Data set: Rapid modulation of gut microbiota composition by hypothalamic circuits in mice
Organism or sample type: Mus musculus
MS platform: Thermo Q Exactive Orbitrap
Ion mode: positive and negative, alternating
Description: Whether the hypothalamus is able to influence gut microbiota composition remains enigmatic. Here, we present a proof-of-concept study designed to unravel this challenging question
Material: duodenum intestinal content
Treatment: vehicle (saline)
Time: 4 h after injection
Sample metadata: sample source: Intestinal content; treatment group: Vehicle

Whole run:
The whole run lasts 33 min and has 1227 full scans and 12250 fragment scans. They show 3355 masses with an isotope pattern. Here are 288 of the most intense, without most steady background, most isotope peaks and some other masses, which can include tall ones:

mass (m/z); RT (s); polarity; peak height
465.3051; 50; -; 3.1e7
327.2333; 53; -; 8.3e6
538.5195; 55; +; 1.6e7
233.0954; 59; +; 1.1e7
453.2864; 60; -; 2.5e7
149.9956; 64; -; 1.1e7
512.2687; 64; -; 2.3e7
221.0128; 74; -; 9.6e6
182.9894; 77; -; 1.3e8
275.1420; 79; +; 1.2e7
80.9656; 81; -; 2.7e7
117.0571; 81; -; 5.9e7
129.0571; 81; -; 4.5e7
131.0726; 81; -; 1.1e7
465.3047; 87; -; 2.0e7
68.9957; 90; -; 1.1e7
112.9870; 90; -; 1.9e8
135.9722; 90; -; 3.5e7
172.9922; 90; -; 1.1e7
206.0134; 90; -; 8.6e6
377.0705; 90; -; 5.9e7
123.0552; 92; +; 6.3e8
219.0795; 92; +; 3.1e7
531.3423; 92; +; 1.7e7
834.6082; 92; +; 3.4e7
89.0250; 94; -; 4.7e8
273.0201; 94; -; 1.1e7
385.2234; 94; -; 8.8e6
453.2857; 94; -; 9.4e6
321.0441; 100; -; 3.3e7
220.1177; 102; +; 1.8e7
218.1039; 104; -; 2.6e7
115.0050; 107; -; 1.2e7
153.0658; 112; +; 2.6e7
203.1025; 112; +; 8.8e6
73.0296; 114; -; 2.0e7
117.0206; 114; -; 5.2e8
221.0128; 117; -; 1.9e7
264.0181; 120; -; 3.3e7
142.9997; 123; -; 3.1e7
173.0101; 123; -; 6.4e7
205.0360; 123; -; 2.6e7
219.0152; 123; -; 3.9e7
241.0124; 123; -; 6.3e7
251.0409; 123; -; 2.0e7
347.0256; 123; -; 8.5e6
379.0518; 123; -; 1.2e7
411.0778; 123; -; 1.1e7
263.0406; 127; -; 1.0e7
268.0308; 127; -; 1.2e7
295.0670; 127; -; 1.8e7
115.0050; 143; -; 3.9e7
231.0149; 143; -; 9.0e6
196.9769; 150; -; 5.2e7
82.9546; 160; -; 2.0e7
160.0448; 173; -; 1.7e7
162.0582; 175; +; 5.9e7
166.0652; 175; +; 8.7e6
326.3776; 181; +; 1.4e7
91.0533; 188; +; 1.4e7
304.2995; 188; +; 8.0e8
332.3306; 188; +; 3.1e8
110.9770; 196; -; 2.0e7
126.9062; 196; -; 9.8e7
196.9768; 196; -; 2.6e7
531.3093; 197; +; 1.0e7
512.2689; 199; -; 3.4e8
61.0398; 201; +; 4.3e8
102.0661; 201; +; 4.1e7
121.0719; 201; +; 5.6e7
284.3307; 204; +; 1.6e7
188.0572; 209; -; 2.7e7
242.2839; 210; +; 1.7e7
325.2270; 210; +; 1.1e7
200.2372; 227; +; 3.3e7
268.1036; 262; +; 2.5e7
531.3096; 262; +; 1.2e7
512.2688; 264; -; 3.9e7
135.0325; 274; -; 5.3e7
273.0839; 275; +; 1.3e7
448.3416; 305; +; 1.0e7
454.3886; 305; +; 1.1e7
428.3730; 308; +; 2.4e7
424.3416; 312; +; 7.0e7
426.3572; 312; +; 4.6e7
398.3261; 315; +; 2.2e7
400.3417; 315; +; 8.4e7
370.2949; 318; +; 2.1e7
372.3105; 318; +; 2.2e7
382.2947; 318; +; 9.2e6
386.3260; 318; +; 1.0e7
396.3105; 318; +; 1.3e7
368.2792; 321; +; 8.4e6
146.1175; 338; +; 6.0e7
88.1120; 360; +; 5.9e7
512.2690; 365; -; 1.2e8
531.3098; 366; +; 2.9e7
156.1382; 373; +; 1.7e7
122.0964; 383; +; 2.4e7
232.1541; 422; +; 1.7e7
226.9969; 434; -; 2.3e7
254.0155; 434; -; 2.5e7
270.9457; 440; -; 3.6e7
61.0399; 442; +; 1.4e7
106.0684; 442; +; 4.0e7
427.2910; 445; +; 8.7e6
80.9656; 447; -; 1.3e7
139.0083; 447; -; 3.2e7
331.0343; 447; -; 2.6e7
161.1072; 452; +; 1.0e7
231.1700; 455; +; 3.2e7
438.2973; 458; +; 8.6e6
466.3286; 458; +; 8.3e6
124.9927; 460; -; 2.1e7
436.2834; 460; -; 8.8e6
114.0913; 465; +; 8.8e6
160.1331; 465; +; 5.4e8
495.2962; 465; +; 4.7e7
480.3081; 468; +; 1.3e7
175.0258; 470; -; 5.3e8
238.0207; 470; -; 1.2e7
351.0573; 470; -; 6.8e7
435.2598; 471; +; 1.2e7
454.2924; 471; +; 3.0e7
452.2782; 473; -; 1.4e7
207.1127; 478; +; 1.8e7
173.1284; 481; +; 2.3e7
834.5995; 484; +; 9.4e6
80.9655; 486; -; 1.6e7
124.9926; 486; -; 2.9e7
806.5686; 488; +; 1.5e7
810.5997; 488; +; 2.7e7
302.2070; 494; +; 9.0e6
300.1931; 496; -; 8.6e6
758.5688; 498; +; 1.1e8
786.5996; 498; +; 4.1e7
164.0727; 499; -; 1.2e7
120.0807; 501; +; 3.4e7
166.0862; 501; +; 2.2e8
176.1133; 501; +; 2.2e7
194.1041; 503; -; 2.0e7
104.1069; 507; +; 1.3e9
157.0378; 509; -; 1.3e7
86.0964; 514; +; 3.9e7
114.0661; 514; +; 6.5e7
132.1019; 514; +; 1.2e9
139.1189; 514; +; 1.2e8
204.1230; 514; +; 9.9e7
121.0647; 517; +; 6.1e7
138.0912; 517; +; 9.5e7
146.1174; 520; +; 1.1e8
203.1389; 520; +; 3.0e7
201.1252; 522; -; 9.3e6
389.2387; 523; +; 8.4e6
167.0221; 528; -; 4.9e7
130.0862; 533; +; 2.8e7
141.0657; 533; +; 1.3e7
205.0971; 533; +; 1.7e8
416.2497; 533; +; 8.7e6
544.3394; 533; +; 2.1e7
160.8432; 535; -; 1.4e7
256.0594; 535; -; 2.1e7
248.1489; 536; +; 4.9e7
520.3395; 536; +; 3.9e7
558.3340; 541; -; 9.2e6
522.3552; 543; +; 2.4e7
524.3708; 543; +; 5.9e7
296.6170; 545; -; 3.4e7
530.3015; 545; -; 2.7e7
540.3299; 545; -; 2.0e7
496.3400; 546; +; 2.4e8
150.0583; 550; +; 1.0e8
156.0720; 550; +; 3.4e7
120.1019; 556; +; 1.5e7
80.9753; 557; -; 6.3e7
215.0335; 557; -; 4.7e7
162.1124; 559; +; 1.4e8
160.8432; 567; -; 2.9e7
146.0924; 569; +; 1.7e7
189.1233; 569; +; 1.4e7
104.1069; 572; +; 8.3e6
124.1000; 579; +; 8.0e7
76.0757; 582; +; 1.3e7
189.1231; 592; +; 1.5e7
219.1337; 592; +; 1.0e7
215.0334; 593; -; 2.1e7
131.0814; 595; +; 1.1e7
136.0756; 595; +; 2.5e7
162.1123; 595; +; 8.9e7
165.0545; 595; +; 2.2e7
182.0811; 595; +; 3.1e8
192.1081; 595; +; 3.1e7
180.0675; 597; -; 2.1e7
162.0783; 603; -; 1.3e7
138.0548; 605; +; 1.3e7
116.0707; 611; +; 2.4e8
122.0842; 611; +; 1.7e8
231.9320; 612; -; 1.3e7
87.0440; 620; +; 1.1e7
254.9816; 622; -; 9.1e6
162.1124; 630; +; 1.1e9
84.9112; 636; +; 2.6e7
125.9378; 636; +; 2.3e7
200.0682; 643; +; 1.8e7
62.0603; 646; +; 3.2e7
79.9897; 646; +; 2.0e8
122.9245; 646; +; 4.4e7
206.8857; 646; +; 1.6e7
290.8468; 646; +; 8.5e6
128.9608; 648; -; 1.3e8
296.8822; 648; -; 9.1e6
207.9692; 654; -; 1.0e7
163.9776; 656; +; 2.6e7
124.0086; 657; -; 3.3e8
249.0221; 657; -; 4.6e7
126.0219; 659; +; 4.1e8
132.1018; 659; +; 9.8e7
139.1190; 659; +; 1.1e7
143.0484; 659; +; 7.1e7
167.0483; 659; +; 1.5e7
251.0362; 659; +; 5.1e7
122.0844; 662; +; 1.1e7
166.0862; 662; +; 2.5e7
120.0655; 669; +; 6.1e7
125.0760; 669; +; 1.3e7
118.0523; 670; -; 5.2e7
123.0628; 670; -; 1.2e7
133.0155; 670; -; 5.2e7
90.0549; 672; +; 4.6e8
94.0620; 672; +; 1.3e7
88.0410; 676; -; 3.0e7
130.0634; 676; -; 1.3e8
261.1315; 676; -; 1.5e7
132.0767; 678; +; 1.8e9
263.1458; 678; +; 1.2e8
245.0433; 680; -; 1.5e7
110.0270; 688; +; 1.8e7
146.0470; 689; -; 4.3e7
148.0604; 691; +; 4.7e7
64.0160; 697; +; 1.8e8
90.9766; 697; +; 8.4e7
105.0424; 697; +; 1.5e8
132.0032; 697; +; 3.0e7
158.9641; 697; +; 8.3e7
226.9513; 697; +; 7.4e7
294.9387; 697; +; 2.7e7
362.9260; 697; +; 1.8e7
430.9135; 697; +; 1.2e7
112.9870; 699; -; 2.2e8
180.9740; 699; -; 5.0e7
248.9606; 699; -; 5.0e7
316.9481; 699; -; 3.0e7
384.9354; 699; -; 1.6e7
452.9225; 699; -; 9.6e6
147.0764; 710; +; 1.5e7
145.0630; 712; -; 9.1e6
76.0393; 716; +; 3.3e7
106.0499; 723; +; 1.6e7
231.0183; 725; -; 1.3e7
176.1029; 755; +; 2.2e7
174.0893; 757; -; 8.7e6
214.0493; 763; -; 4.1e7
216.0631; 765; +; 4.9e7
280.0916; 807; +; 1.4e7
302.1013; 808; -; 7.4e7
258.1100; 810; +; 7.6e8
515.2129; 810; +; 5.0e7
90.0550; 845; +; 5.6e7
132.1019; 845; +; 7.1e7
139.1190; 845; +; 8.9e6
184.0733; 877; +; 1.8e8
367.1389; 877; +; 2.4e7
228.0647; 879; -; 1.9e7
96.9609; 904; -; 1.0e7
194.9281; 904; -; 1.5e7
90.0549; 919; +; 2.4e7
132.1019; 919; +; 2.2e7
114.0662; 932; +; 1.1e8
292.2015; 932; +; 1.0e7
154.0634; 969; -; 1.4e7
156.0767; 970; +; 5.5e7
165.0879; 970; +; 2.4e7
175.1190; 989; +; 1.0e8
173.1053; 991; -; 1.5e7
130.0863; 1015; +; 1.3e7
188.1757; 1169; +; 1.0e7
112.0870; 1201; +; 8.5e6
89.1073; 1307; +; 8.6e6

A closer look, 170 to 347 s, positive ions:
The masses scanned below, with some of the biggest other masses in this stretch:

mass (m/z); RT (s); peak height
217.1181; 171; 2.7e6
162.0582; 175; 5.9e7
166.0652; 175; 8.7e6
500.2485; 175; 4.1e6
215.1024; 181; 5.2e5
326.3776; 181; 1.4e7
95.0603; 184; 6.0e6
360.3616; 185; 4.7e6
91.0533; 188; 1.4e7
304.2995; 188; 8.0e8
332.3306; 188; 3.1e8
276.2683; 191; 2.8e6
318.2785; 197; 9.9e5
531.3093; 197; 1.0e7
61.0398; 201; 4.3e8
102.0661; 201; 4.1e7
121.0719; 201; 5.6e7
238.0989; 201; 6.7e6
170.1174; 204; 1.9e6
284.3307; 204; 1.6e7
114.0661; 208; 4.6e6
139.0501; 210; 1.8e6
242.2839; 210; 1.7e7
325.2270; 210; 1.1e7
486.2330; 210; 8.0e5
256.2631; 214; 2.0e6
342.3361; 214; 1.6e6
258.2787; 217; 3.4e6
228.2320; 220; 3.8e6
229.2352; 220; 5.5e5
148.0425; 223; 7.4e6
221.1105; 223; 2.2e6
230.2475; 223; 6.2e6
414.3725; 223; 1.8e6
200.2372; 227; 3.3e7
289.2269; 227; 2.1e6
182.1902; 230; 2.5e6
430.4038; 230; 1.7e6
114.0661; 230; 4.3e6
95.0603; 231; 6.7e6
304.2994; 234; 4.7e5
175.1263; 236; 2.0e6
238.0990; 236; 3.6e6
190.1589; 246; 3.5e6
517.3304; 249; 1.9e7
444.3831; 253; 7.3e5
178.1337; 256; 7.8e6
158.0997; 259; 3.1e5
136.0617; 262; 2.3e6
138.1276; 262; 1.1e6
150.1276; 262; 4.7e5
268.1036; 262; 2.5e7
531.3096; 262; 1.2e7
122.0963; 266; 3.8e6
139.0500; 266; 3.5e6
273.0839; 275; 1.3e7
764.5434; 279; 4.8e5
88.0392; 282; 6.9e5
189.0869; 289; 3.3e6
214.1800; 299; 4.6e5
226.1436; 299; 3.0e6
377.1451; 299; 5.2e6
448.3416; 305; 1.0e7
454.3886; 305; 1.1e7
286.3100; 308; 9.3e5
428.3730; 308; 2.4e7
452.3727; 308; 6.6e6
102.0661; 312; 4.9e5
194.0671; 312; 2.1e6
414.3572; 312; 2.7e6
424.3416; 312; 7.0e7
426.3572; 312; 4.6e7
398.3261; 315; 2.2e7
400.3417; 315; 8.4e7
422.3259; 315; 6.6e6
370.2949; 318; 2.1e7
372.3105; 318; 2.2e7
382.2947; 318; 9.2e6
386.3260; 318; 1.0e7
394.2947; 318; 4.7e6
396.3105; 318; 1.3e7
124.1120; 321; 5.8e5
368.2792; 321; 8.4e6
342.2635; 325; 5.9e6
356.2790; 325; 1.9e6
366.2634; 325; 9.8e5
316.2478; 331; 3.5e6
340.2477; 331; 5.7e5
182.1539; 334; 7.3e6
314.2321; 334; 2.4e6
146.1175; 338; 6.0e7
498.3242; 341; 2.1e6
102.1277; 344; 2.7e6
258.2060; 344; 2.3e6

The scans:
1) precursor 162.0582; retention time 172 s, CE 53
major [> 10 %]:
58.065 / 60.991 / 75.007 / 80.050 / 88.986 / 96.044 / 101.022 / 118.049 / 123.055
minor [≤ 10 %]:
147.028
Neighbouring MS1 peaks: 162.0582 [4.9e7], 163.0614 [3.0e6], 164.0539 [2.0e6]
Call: Best ion formula, uncertain: C6H12NO2S+. Much of the strong signal is not assigned to this ion.

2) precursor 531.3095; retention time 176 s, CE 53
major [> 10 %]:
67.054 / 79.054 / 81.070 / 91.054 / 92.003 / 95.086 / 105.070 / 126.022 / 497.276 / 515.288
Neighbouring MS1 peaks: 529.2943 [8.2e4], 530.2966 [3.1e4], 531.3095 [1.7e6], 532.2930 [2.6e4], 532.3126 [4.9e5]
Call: Best ion formula, uncertain: C26H47N2O7S+. This ion alone may not settle the call.
Peaks: 126.022 C2H8NO3S+; 105.070 C8H9+; 95.086 C7H11+; 91.054 C7H7+; 81.070 C6H9+; 79.054 C6H7+; 67.054 C5H7+

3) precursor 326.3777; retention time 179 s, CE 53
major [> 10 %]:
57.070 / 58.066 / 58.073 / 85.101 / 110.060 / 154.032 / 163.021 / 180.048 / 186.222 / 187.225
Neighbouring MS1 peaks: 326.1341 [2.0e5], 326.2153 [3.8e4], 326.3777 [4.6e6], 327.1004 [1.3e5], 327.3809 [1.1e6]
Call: Composition C22H48N+; not identified further. Likely class: Organonitrogen compounds.
Peaks: 186.222 C12H28N+; 85.101 C6H13+; 58.066 C3H8N+; 57.070 C4H9+

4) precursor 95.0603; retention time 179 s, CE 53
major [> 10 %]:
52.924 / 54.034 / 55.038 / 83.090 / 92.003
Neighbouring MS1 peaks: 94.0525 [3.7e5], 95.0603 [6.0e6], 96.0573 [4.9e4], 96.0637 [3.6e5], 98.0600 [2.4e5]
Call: Best ion formula, uncertain: C5H7N2+. Much of the strong signal is not assigned to this ion.

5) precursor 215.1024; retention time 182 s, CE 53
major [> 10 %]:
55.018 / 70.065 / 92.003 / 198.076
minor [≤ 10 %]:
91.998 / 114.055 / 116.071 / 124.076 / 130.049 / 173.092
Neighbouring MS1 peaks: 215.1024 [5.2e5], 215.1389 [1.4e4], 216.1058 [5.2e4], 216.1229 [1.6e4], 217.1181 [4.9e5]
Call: Composition C9H15N2O4+; not identified further.
Candidates for C9H14N2O4 [M+H]+, with the chance of each: NC(=O)CCC(=O)N1CCCC1C(=O)O (in silico), p=15%; not listed, p=85%
Peaks: 198.076 C9H12NO4+ loss of NH3; 173.092 C7H13N2O3+ loss of C2H2O; 130.049 C5H8NO3+ loss of C4H7NO; 124.076 C7H10NO+ loss of C2H5NO3; 116.071 C5H10NO2+ loss of C4H5NO2; 114.055 C5H8NO2+; 91.998 CH2NO4+; 70.065 C4H8N+; 55.018 C3H3O+

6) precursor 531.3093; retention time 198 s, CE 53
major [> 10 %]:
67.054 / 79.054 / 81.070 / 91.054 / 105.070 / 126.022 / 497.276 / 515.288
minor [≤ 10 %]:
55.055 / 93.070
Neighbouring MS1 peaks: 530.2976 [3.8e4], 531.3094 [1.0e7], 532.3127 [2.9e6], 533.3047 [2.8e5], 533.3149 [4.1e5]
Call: Low-mass fragments fit 105.070 C8H9+, 93.070 C7H9+, 91.054 C7H7+, 81.070 C6H9+, 79.054 C6H7+, 67.054 C5H7+, 55.055 C4H7+.

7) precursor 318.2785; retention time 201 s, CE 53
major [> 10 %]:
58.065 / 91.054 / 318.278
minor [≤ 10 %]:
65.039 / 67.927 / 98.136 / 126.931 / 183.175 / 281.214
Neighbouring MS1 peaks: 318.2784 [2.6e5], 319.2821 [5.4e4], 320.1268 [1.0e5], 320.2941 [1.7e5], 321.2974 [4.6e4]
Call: Likely formula C21H36NO ([M]+, ion C21H36NO+). Likely class: Benzene and substituted derivatives.
Candidates for C21H36NO [M]+, with the chance of each: CC(=O)CCCCCCCCCC[N+](C)(C)Cc1ccccc1 (in silico), p=22%; not listed, p=78%
Peaks: 318.278 C21H36NO+ precursor; 183.175 C12H23O+; 91.054 C7H7+; 65.039 C5H5+; 58.065 C3H8N+

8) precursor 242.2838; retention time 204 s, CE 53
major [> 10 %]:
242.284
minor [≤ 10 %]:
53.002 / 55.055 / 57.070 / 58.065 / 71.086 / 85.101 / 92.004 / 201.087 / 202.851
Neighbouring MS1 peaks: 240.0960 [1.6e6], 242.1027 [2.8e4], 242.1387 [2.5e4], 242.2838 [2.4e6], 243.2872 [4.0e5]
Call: Composition C16H36N+; not identified further.
Peaks: 242.284 C16H36N+ precursor; 85.101 C6H13+; 71.086 C5H11+; 58.065 C3H8N+; 57.070 C4H9+; 55.055 C4H7+

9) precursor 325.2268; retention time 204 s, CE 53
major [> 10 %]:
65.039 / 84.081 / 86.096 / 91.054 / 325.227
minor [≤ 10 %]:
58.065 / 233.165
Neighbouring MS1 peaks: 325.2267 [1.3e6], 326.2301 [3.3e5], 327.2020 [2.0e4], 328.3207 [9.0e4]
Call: Likely Denatonium, CC[N+](CC)(CC(=O)Nc1c(C)cccc1C)Cc1ccccc1 (C21H29N2O, [M]+). Likely class: Carboxylic acids and derivatives.
Candidates for C21H29N2O [M]+, with the chance of each: Denatonium, CC[N+](CC)(CC(=O)Nc1c(C)cccc1C)Cc1ccccc1, p=87%; not listed, p=13%
Peaks: 325.227 C21H29N2O+ precursor; 233.165 C14H21N2O+ loss of C7H8; 91.054 C7H7+ benzyl/tropylium; 86.096 C5H12N+; 84.081 C5H10N+; 65.039 C5H5+; 58.065 C3H8N+

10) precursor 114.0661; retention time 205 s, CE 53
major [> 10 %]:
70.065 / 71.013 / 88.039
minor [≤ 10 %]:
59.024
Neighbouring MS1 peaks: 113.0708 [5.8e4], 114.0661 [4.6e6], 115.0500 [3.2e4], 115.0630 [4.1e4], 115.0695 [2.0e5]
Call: Best ion formula, uncertain: C4H8N3O+.

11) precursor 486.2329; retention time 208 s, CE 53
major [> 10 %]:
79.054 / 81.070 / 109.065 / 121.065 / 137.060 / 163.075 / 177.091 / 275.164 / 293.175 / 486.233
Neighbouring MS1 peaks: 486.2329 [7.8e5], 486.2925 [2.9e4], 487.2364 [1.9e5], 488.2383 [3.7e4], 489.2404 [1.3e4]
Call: Likely formula C23H32O10 ([M+NH4]+, ion C23H36NO10+).
Peaks: 486.233 C23H36NO10+ precursor; 293.175 C17H25O4+; 275.164 C17H23O3+; 177.091 C11H13O2+; 163.075 C10H11O2+; 137.060 C8H9O2+; 121.065 C8H9O+; 109.065 C7H9O+; 81.070 C6H9+; 79.054 C6H7+

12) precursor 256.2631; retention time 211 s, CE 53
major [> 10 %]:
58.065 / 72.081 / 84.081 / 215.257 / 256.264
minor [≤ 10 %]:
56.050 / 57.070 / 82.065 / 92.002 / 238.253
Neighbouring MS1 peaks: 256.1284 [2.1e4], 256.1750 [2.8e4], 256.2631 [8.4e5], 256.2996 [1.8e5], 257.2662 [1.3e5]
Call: Composition C16H34NO+; not identified further.
Peaks: 256.264 C16H34NO+ precursor; 238.253 C16H32N+ loss of H2O; 84.081 C5H10N+; 82.065 C5H8N+; 72.081 C4H10N+; 58.065 C3H8N+; 57.070 C4H9+; 56.050 C3H6N+

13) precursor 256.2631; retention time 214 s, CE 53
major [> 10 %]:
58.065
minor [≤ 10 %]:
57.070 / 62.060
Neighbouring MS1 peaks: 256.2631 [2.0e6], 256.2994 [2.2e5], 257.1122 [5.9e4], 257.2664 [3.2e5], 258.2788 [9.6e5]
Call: Tentatively 2-hydroxy-N,N-dimethyltetradecan-1-amine oxide, CCCCCCCCCCCCC(O)C[N+](C)(C)[O-] or a related isomer (C16H35NO2, [M+H-H2O]+).
Peaks: 62.060 C2H8NO+; 58.065 C3H8N+; 57.070 C4H9+

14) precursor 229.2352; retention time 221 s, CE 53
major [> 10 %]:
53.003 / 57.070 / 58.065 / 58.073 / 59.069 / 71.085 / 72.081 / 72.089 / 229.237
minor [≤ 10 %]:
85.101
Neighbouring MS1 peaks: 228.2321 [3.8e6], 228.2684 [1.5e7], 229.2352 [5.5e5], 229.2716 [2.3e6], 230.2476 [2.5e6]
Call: Likely formula C14H29NO ([M+H]+, ion C14H30NO+). What was isolated is the M+1 isotope of that ion. The spectrum may be mixed.

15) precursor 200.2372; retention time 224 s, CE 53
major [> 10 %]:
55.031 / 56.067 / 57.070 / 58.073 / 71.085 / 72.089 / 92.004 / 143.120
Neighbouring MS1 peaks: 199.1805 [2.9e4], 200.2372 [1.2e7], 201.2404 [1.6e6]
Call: Composition C13H30N+; not identified further. Much of the strong signal is not assigned to this ion.

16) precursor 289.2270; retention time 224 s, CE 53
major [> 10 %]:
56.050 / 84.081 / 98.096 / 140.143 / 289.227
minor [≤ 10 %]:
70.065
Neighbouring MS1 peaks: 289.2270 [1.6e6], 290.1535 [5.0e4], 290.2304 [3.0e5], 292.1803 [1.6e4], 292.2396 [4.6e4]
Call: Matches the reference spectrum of Bupivacaine. Formula C18H28N2O, ion [M+H]+, structure CCCCN1CCCCC1C(=O)Nc1c(C)cccc1C. A positional isomer or stereoisomer could give the same spectrum. Belongs to Organic acids and derivatives > Carboxylic acids and derivatives.
Peaks: 289.227 C18H29N2O+ precursor; 140.143 C9H18N+ (piece *C1CCCCN1CCCC); 98.096 C6H12N+; 84.081 C5H10N+ tetrahydropyridinium (piperidine type); 70.065 C4H8N+; 56.050 C3H6N+

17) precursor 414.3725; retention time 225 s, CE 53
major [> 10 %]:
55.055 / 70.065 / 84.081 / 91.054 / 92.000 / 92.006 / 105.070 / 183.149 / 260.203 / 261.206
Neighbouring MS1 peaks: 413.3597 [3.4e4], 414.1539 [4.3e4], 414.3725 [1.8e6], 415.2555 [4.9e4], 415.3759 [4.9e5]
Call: Best ion formula, uncertain: C28H48NO+. This scan alone may not settle the call.
Peaks: 105.070 C8H9+; 91.054 C7H7+; 84.081 C5H10N+; 70.065 C4H8N+; 55.055 C4H7+

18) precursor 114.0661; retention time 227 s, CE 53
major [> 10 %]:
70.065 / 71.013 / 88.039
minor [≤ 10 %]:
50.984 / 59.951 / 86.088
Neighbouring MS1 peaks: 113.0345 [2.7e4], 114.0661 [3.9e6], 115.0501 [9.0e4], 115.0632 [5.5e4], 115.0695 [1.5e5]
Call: Composition C4H8N3O+; not identified further. This scan alone may not settle the call. Much of the strong signal is not assigned to this ion.

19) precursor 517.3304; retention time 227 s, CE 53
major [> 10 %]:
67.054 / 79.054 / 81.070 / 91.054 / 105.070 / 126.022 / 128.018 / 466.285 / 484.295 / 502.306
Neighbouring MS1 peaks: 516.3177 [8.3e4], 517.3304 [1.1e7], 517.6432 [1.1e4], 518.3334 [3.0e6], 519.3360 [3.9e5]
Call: Best ion formula, uncertain: C26H49N2O6S+.
Peaks: 466.285 C25H42N2O4S+•; 126.022 C2H8NO3S+; 105.070 C8H9+; 91.054 C7H7+; 81.070 C6H9+; 79.054 C6H7+; 67.054 C5H7+

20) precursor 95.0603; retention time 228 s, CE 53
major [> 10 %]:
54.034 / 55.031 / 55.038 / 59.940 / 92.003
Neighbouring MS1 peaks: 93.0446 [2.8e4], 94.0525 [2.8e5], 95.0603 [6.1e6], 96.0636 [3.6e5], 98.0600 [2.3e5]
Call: Composition C5H7N2+; not identified further. Much of the strong signal is not assigned to this ion.

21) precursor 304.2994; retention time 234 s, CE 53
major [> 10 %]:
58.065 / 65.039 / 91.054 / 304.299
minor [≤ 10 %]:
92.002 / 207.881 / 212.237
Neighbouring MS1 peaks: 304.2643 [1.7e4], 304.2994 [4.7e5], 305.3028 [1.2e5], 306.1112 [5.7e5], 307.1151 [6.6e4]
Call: Composition C21H38N+; not identified further. Likely class: Benzene and substituted derivatives.
Peaks: 304.299 C21H38N+ precursor; 212.237 C14H30N+ loss of C7H8; 91.054 C7H7+; 65.039 C5H5+; 58.065 C3H8N+

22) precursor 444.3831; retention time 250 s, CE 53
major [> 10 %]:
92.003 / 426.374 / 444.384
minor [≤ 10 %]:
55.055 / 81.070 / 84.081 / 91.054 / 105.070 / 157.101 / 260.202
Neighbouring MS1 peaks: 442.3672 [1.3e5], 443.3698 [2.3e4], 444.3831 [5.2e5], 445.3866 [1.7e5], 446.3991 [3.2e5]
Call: Composition C29H50NO2+; not identified further.
Peaks: 444.384 C29H50NO2+ precursor; 426.374 C29H48NO+ loss of H2O; 157.101 C12H13+; 105.070 C8H9+; 91.054 C7H7+; 84.081 C5H10N+; 81.070 C6H9+; 55.055 C4H7+

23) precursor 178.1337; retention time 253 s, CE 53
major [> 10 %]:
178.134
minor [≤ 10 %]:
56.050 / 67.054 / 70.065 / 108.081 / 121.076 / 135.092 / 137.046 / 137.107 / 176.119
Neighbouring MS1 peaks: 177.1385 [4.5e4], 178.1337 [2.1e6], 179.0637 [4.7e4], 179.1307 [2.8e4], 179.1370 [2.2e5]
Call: Composition C10H16N3+; not identified further.
Peaks: 178.134 C10H16N3+ precursor; 137.107 C8H13N2+ loss of C2H3N; 135.092 C8H11N2+ loss of C2H5N; 121.076 C7H9N2+ loss of C3H7N; 108.081 C7H10N+ loss of C3H6N2; 70.065 C4H8N+; 67.054 C5H7+; 56.050 C3H6N+

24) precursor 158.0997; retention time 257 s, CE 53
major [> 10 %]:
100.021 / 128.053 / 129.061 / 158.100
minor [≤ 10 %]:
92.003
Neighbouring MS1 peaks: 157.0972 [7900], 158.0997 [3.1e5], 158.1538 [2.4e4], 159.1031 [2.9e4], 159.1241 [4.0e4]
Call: Composition C8H16NS+; not identified further.
Candidates for C8H15NS [M+H]+, with the chance of each: 2-pentan-3-yl-4,5-dihydro-1,3-thiazole, CCC(CC)C1=NCCS1, p=12%; 2-butan-2-yl-5,6-dihydro-4H-1,3-thiazine, CCC(C)C1=NCCCS1, p=5%; not listed, p=83%
Peaks: 158.100 C8H16NS+ precursor; 128.053 C6H10NS+ loss of C2H6; 100.021 C4H6NS+ loss of C4H10

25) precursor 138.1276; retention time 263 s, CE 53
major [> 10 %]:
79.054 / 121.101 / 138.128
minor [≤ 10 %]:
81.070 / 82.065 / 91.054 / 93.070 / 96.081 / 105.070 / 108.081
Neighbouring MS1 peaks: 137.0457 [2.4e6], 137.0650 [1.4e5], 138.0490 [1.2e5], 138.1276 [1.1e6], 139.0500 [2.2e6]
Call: Likely formula C9H15N ([M+H]+, ion C9H16N+).
Peaks: 138.128 C9H16N+ precursor; 121.101 C9H13+ loss of NH3; 108.081 C7H10N+ loss of C2H6; 96.081 C6H10N+ loss of C3H6; 93.070 C7H9+ loss of C2H7N; 82.065 C5H8N+ loss of C4H8; 81.070 C6H9+ loss of C3H7N; 79.054 C6H7+ loss of C3H9N

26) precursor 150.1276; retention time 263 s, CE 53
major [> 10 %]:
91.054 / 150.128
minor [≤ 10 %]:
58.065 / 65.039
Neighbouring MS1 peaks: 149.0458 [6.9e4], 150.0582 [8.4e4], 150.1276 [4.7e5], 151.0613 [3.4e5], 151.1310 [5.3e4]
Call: Composition C10H16N+; not identified further.
Peaks: 150.128 C10H16N+ precursor; 91.054 C7H7+ loss of C3H9N; 65.039 C5H5+ loss of C5H11N; 58.065 C3H8N+ loss of C7H8

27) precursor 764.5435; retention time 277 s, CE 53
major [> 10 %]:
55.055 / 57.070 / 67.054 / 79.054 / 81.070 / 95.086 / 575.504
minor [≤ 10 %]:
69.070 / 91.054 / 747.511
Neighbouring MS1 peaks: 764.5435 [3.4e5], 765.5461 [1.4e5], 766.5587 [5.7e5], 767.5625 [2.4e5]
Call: Fragments are those of a phosphatidylglycerol (or its isomer BMP). Mass fits PG 34:2, C40H75O10P, as [M+NH4]+.
Peaks: 575.504 C37H67O4+; 95.086 C7H11+; 91.054 C7H7+; 81.070 C6H9+; 79.054 C6H7+; 69.070 C5H9+; 67.054 C5H7+; 57.070 C4H9+; 55.055 C4H7+

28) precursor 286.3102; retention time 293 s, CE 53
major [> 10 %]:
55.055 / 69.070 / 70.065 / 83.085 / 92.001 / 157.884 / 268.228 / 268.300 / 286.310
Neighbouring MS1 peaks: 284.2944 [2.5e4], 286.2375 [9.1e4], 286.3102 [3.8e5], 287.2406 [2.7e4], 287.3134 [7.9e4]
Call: Likely formula C18H39NO ([M+H]+, ion C18H40NO+).
Peaks: 286.310 C18H40NO+ precursor; 268.300 C18H38N+ loss of H2O; 83.085 C6H11+; 70.065 C4H8N+; 69.070 C5H9+; 55.055 C4H7+

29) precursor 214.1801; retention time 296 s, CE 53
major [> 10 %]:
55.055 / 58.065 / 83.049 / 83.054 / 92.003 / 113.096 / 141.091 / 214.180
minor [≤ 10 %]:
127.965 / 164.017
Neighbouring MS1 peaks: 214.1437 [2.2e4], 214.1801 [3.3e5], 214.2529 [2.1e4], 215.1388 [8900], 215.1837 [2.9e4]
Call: Likely formula C12H23NO2 ([M+H]+, ion C12H24NO2+).
Peaks: 214.180 C12H24NO2+ precursor; 141.091 C8H13O2+ loss of C4H11N; 113.096 C7H13O+; 83.049 C5H7O+; 58.065 C3H8N+; 55.055 C4H7+

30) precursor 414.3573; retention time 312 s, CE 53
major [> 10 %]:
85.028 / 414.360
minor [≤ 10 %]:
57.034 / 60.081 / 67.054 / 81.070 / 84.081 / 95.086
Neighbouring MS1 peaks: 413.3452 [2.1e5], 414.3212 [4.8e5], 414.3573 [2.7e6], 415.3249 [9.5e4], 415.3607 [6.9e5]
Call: Composition C24H48NO4+; not identified further. Likely class: Fatty Acyls.
Peaks: 414.360 C24H48NO4+ precursor; 95.086 C7H11+; 85.028 C4H5O2+; 84.081 C5H10N+; 81.070 C6H9+; 67.054 C5H7+; 60.081 C3H10N+; 57.034 C3H5O+

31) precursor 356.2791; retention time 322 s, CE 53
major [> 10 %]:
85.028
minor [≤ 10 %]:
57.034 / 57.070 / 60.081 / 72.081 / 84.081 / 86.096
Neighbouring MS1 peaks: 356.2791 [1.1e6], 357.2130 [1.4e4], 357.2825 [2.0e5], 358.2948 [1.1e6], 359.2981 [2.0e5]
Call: Composition C20H38NO4+; not identified further. Likely class: Fatty Acyls.
Peaks: 86.096 C5H12N+; 85.028 C4H5O2+; 84.081 C5H10N+; 72.081 C4H10N+; 60.081 C3H10N+; 57.034 C3H5O+

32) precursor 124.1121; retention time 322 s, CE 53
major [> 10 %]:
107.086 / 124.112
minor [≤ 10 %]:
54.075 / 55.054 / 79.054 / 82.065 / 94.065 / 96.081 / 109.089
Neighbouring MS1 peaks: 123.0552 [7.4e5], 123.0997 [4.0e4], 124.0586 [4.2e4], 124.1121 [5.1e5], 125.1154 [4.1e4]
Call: Likely formula C8H13N ([M+H]+, ion C8H14N+).
Peaks: 124.112 C8H14N+ precursor; 107.086 C8H11+ loss of NH3; 96.081 C6H10N+ loss of C2H4; 94.065 C6H8N+ loss of C2H6; 82.065 C5H8N+ loss of C3H6; 79.054 C6H7+ loss of C2H7N; 55.054 C4H7+ loss of C4H7N

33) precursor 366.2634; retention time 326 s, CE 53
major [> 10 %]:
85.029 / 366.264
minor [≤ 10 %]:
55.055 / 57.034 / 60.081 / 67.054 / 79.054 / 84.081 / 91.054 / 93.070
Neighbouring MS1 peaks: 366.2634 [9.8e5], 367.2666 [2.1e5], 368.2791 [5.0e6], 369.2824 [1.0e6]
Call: Composition C21H36NO4+; not identified further.
Peaks: 366.264 C21H36NO4+ precursor; 93.070 C7H9+; 91.054 C7H7+; 85.029 C4H5O2+; 84.081 C5H10N+; 79.054 C6H7+; 67.054 C5H7+; 60.081 C3H10N+; 57.034 C3H5O+

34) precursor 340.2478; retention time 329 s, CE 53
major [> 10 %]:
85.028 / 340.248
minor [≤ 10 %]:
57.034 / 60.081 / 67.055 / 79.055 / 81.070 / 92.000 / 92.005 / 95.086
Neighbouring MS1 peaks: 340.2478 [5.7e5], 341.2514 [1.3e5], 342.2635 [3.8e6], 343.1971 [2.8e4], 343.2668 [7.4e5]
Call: Composition C19H34NO4+; not identified further. Likely class: Fatty Acyls.
Peaks: 340.248 C19H34NO4+ precursor; 95.086 C7H11+; 85.028 C4H5O2+; 81.070 C6H9+; 79.055 C6H7+; 67.055 C5H7+; 60.081 C3H10N+; 57.034 C3H5O+

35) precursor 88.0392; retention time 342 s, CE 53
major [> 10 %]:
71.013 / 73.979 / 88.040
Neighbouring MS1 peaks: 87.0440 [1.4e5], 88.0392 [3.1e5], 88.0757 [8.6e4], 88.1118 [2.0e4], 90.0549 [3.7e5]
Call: Composition C3H6NO2+; not identified further. This scan alone may not settle the call.
Peaks: 88.040 C3H6NO2+ precursor; 71.013 C3H3O2+ loss of NH3

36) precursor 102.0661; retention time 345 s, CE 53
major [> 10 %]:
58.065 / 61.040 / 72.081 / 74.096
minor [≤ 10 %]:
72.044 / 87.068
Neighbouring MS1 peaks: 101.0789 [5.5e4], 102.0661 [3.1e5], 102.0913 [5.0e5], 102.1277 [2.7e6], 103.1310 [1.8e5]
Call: Composition C3H8N3O+; not identified further. The spectrum may be mixed.

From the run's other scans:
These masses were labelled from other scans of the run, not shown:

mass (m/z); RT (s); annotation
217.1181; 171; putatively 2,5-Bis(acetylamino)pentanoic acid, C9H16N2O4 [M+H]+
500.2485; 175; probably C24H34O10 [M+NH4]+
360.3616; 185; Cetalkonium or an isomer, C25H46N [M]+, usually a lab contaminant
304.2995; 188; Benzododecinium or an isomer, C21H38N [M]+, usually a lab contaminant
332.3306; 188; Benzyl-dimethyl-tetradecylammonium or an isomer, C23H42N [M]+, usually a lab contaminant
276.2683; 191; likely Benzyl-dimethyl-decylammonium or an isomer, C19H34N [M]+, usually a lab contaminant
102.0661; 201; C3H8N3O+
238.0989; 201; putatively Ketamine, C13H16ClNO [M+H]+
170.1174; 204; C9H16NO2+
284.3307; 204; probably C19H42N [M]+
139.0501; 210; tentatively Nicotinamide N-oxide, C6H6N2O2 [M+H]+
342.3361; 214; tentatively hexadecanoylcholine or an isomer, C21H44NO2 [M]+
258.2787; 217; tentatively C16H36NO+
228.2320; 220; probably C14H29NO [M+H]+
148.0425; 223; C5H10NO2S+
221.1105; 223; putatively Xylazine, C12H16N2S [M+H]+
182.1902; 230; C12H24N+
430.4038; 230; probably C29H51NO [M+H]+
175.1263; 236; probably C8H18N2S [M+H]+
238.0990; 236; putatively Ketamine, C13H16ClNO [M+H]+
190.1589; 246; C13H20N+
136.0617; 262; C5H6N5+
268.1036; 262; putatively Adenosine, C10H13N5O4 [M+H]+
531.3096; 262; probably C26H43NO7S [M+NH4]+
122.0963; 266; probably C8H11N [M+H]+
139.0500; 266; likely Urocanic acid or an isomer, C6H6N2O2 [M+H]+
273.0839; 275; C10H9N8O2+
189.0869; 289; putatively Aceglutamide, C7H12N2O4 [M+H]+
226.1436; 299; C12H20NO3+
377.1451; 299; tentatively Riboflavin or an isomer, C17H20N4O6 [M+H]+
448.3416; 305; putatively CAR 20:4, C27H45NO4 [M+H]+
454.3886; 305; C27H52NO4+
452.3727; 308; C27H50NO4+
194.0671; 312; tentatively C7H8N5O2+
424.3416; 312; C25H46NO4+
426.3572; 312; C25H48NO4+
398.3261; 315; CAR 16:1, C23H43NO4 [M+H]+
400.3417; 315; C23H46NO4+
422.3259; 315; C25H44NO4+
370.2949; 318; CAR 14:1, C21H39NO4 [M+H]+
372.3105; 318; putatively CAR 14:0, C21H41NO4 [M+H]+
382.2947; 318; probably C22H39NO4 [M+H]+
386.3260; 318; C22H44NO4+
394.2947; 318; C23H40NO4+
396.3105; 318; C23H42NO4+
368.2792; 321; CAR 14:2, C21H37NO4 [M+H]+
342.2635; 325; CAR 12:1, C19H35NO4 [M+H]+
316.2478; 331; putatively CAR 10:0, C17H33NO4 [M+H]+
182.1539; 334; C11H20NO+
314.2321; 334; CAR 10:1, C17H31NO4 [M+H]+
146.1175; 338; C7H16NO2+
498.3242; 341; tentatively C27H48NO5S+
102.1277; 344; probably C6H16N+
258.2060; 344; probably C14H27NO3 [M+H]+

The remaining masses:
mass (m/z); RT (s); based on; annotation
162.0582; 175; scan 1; tentatively C6H12NO2S+ (the spectrum may be mixed)
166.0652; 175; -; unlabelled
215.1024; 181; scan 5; C9H15N2O4+
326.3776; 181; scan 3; C22H48N+
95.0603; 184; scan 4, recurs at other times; tentatively C5H7N2+ (the spectrum may be mixed) (perhaps background, or a peak's tail)
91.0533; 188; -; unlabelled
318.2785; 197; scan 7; probably C21H36NO [M]+
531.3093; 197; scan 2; tentatively C26H47N2O7S+
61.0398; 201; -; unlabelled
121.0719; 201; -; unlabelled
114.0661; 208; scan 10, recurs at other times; tentatively C4H8N3O+ (perhaps background, or a peak's tail)
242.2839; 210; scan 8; C16H36N+
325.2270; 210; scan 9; likely Denatonium, C21H29N2O [M]+, usually a lab contaminant
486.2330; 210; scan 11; probably C23H32O10 [M+NH4]+
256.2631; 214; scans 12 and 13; tentatively 2-hydroxy-N,N-dimethyltetradecan-1-amine oxide or an isomer, C16H35NO2 [M+H-H2O]+, usually a lab contaminant
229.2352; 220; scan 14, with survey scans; probably an isotope peak of 228.2320
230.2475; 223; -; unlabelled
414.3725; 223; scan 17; tentatively C28H48NO+
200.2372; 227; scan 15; probably C13H30N+ (the spectrum may be mixed)
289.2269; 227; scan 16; putatively Bupivacaine, C18H28N2O [M+H]+
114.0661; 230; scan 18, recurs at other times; probably C4H8N3O+ (the spectrum may be mixed) (perhaps background, or a peak's tail)
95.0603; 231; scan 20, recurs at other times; probably C5H7N2+ (the spectrum may be mixed) (perhaps background, or a peak's tail)
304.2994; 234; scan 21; C21H38N+
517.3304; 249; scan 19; tentatively C26H49N2O6S+
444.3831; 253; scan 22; C29H50NO2+
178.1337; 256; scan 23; C10H16N3+
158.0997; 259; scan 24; C8H16NS+
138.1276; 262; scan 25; probably C9H15N [M+H]+
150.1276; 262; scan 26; C10H16N+
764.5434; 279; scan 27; PG 34:2 or its isomer BMP, C40H75O10P [M+NH4]+
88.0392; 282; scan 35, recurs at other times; probably C3H6NO2+ (perhaps background, or a peak's tail)
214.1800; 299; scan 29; probably C12H23NO2 [M+H]+
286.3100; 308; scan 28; probably C18H39NO [M+H]+
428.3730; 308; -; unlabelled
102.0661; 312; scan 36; probably C3H8N3O+ (the spectrum may be mixed)
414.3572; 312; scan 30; C24H48NO4+
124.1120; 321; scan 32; probably C8H13N [M+H]+
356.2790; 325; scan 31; C20H38NO4+
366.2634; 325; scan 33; C21H36NO4+
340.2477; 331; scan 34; C19H34NO4+